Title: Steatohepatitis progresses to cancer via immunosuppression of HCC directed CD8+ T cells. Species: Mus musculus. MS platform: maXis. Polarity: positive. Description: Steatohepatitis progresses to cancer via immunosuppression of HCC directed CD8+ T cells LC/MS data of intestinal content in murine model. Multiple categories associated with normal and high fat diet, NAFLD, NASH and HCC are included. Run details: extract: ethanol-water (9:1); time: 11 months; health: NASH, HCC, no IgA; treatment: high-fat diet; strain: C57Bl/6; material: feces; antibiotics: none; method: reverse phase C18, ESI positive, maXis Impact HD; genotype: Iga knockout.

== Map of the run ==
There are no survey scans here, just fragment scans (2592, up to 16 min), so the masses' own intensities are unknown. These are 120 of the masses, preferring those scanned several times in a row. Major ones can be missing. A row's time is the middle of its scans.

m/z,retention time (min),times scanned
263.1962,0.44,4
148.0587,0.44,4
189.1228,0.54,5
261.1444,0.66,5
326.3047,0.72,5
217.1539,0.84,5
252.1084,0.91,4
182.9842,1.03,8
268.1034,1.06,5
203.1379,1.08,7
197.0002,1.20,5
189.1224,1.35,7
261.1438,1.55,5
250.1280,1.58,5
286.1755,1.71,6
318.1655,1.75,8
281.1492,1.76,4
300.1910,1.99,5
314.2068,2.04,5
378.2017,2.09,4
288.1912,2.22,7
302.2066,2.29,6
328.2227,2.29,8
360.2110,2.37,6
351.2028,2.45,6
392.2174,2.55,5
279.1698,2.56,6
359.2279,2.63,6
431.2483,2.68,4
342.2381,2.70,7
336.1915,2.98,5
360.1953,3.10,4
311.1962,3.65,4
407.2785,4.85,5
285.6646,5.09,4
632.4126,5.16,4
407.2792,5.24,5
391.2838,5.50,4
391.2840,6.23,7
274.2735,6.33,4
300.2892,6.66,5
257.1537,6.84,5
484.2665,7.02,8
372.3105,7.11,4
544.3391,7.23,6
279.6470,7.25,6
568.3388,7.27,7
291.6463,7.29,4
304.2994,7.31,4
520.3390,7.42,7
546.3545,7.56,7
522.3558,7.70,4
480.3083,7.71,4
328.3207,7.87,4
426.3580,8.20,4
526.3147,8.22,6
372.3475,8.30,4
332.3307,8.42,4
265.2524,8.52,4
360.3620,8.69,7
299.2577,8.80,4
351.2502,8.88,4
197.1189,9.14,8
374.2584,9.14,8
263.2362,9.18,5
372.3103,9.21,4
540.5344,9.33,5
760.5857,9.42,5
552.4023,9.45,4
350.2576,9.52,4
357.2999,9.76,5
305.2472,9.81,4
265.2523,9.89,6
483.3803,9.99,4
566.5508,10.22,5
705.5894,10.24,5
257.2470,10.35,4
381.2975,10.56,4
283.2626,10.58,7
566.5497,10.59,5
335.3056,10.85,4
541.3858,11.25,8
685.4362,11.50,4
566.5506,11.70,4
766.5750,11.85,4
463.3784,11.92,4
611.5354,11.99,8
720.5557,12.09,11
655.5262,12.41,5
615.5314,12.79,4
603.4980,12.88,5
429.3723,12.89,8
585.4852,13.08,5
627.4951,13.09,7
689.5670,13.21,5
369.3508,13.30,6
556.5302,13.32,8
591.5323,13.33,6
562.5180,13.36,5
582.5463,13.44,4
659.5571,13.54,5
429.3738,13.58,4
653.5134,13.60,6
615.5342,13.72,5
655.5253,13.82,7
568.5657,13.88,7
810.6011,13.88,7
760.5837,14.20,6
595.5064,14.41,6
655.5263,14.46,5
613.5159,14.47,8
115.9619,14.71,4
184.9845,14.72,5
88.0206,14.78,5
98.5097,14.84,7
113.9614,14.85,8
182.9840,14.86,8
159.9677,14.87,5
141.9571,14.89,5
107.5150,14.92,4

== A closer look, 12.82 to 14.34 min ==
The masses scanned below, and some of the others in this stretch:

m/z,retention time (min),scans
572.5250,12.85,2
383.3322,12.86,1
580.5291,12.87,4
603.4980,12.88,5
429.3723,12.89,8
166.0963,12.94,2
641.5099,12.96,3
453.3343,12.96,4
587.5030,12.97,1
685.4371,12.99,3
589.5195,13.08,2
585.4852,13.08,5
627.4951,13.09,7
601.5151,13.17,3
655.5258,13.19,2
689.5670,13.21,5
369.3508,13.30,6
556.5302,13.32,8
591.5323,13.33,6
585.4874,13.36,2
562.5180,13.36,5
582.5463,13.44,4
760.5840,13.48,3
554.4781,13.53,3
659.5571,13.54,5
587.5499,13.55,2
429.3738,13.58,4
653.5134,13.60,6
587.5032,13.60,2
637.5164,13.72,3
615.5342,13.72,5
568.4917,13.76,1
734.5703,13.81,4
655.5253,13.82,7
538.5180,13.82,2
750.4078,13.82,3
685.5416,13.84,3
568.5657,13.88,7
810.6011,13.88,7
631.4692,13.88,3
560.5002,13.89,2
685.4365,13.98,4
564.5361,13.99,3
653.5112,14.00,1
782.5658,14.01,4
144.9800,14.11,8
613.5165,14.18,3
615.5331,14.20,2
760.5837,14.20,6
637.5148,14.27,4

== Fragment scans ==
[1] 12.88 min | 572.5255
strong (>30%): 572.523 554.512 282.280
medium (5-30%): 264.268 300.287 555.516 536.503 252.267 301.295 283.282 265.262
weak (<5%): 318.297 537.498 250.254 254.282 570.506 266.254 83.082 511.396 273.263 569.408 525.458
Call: Likely formula C34H69NO5 ([M+H]+, ion C34H70NO5+). Estimated probability 0.95.
Peak assignments:
- 572.523 C34H70NO5+ precursor
- 554.512 C34H68NO4+ loss of H2O
- 536.503 C34H66NO3+ loss of 2 H2O
- 318.297 C18H40NO3+
- 300.287 C18H38NO2+
- 264.268 C18H34N+
- 254.282 C17H36N+
- 252.267 C17H34N+

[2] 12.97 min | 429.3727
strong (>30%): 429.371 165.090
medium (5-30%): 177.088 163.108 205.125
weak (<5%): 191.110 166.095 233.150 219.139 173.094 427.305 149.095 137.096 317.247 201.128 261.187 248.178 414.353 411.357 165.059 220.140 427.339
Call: Composition C29H49O2+; not identified further. Estimated probability 0.99.
Peak assignments:
- 429.371 C29H49O2+ precursor
- 317.247 C21H33O2+ loss of C8H16
- 165.090 C10H13O2+
- 149.095 C10H13O+
- 137.096 C9H13O+

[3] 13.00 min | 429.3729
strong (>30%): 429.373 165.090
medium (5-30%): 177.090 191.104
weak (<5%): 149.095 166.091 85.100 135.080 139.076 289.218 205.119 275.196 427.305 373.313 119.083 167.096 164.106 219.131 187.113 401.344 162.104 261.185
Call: Composition C29H49O2+; not identified further. Estimated probability 0.98.
Peak assignments:
- 429.373 C29H49O2+ precursor
- 177.090 C11H13O2+
- 165.090 C10H13O2+
- 149.095 C10H13O+
- 135.080 C9H11O+
- 85.100 C6H13+

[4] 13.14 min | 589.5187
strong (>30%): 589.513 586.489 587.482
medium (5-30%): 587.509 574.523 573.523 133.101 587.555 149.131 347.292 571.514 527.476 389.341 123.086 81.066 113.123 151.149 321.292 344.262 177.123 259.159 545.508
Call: Ion formula probably C38H69O4+.

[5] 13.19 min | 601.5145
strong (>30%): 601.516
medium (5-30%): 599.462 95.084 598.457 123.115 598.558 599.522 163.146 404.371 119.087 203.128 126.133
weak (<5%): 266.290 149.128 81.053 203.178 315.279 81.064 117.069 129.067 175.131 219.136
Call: Small ions: 123.115 C9H15+, 117.069 C9H9+.

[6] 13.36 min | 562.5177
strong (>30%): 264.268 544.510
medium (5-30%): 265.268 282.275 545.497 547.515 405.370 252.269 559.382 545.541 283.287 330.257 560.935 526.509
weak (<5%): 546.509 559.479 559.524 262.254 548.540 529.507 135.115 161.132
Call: Lipid: Cer 18:1;O2/18:2 (C36H67NO3, [M+H]+).
Peak assignments:
- 405.370 C27H49O2+ loss of C9H19NO
- 264.268 C18H34N+
- 161.132 C12H17+
- 135.115 C10H15+

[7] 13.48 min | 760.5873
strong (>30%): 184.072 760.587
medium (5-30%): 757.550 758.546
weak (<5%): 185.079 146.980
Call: Likely formula C42H82NO8P ([M+H]+, ion C42H83NO8P+). Estimated probability 0.95. Class: Glycerophospholipids.
Peak assignments:
- 760.587 C42H83NO8P+ precursor
- 185.079 C9H13O4+
- 184.072 C5H15NO4P+

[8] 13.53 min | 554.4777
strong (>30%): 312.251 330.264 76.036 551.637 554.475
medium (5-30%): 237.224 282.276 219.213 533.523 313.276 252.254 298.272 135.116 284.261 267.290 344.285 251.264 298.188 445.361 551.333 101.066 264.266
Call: Ion formula probably C33H64NO5+.

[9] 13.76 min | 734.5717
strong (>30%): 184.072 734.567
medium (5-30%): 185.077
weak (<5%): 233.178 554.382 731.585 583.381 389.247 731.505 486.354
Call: Level 3: PC 32:0 | C40H80NO8P | [M+H]+.
Peak assignments:
- 734.567 C40H81NO8P+ precursor
- 184.072 C5H15NO4P+

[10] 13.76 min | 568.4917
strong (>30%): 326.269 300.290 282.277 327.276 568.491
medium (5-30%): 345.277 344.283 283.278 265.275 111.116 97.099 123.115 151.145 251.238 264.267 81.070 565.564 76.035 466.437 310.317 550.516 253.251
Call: Ion formula probably C34H66NO5+. Estimated probability 0.61.
Peak assignments:
- 568.491 C34H66NO5+ precursor
- 466.437 C33H56N+
- 326.269 C19H36NO3+
- 282.277 C18H36NO+
- 264.267 C18H34N+
- 253.251 C17H33O+
- 111.116 C8H15+
- 81.070 C6H9+
Candidates for C34H65NO5 [M+H]+, with the chance of each:
- CC(C)CCCCCCCCCCCC(=O)OC(CCCCCCCCCCCC(C)C)CC(=O)NCC(=O)O 0.14
- something else 0.86

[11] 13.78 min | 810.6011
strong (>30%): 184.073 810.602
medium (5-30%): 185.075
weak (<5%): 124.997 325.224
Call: Fragments are those of a phosphatidylcholine. Mass fits PC 38:4, C46H84NO8P, as [M+H]+.
Peak assignments:
- 810.602 C46H85NO8P+ precursor
- 184.073 C5H15NO4P+

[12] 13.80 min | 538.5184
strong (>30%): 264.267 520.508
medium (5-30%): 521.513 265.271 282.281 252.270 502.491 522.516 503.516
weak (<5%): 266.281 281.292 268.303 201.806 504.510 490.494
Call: C34H67NO3, seen as [M+H]+: Cer 18:1;O2/16:0. Double-bond positions are not determined. (ceramide).
Peak assignments:
- 520.508 C34H66NO2+ loss of H2O
- 490.494 C33H64NO+ loss of CH4O2
- 266.281 C18H36N+
- 264.267 C18H34N+

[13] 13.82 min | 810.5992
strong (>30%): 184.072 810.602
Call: PC 38:4, C46H84NO8P, [M+H]+; phosphatidylcholine by its class-specific fragments.
Peak assignments:
- 810.602 C46H85NO8P+ precursor
- 184.072 C5H15NO4P+

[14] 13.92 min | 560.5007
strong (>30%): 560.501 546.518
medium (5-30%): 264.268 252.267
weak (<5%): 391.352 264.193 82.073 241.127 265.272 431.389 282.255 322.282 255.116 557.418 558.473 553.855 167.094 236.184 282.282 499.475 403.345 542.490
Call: Comes out with scan 12, and together they fit one molecule, C34H67NO3, as [M+H]+ there and [M+Na]+ here. Without that clue: Ion formula probably C36H66NO3+.

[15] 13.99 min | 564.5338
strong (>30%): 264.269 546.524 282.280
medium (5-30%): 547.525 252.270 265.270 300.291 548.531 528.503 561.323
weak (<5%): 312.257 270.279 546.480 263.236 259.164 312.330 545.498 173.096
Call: Composition C36H70NO3+; not identified further. A better scan would help confirm this.

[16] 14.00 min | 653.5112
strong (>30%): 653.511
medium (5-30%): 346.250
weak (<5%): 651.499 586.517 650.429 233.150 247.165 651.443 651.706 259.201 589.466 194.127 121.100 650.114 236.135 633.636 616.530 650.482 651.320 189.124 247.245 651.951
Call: Ion formula probably C40H70NaO5+. Another ion of the same compound would help confirm this.

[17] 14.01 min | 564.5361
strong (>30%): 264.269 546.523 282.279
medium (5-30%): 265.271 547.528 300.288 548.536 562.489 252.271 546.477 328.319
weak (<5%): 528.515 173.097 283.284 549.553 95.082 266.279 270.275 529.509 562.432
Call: Cer 18:1;O2/18:1, C36H69NO3, [M+H]+; ceramide by its class-specific fragments.
Peak assignments:
- 546.523 C36H68NO2+ loss of H2O
- 328.319 C20H42NO2+
- 300.288 C18H38NO2+

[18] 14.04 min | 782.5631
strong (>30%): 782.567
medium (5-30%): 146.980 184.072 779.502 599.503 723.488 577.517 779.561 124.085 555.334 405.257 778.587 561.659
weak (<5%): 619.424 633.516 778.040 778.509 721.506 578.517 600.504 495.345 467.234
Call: Likely the lipid PC 34:1 (C42H82NO8P, [M+Na]+). Estimated probability 0.75.
Peak assignments:
- 782.567 C42H82NNaO8P+ precursor
- 723.488 C39H73NaO8P+ loss of C3H9N
- 721.506 C40H75NaO7P+ loss of C2H7NO
- 619.424 C31H65NaO8P+ loss of C11H17N
- 599.503 C39H67O4+
- 577.517 C37H69O4+
- 495.345 C25H52O7P+
- 146.980 C2H5NaO4P+

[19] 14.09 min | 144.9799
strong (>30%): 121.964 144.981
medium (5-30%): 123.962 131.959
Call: Likely inorganic or metal-containing ion. Estimated probability 0.80.

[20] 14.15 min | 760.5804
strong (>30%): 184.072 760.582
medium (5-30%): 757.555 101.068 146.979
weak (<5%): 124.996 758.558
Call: Likely formula C42H82NO8P ([M+H]+, ion C42H83NO8P+). Estimated probability 0.95. Class: Glycerophospholipids.
Peak assignments:
- 760.582 C42H83NO8P+ precursor
- 184.072 C5H15NO4P+

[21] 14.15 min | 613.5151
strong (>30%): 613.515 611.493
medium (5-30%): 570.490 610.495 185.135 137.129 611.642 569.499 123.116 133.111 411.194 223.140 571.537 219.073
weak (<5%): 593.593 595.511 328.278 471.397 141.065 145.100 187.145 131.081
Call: Ion formula probably C40H69O4+. A better scan would help confirm this.

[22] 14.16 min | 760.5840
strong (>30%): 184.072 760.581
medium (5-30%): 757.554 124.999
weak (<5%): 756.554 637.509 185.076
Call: PC 34:1, C42H82NO8P, [M+H]+; phosphatidylcholine by its class-specific fragments.
Peak assignments:
- 760.581 C42H83NO8P+ precursor
- 184.072 C5H15NO4P+
- 124.999 C2H6O4P+

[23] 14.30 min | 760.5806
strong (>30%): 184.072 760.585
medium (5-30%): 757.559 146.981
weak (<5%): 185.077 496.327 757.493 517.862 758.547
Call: [M+H]+ of PC 34:1, C42H82NO8P. Estimated probability 1.00.
Peak assignments:
- 760.585 C42H83NO8P+ precursor
- 184.072 C5H15NO4P+

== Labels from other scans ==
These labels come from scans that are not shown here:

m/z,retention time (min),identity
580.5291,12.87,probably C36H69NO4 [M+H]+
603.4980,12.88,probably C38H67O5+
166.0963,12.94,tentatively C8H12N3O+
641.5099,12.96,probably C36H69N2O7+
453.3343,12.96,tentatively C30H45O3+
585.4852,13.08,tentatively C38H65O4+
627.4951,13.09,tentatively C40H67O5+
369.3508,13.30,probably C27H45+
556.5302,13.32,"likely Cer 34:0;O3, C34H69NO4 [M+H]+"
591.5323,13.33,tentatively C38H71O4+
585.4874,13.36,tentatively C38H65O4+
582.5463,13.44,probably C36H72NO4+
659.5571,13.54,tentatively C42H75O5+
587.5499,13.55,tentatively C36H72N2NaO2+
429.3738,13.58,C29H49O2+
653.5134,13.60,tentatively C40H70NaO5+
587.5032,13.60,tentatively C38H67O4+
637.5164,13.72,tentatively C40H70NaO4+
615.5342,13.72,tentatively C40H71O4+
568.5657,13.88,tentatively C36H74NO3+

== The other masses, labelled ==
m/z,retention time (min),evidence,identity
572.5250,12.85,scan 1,probably C34H69NO5 [M+H]+
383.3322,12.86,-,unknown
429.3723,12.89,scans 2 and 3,C29H49O2+
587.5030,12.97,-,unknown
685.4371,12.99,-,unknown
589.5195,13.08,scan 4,tentatively C38H69O4+
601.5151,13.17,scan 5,unknown
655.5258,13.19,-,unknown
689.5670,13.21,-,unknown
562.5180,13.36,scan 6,"Cer 18:1;O2/18:2, C36H67NO3 [M+H]+"
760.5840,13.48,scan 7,probably C42H82NO8P [M+H]+
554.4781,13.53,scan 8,tentatively C33H64NO5+
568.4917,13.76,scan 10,tentatively C34H66NO5+
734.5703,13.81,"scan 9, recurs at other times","PC 32:0, C40H80NO8P [M+H]+ (perhaps background, or a peak's tail)"
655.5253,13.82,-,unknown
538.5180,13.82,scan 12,"putatively Cer 18:1;O2/16:0, C34H67NO3 [M+H]+"
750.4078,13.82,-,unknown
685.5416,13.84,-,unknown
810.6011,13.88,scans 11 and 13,"PC 38:4, C46H84NO8P [M+H]+"
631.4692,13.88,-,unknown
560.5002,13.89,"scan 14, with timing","tentatively C36H66NO3+, though it may just be [M+Na]+ of the molecule that gives 538.5180 (putatively Cer 18:1;O2/16:0)"
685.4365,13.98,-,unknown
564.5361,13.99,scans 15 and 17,"Cer 18:1;O2/18:1, C36H69NO3 [M+H]+"
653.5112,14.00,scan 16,tentatively C40H70NaO5+
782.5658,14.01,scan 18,"likely PC 34:1, C42H82NO8P [M+Na]+"
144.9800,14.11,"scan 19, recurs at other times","probably an inorganic or metal-containing ion (perhaps background, or a peak's tail)"
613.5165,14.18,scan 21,tentatively C40H69O4+
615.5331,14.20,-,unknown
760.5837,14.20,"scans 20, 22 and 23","PC 34:1, C42H82NO8P [M+H]+"
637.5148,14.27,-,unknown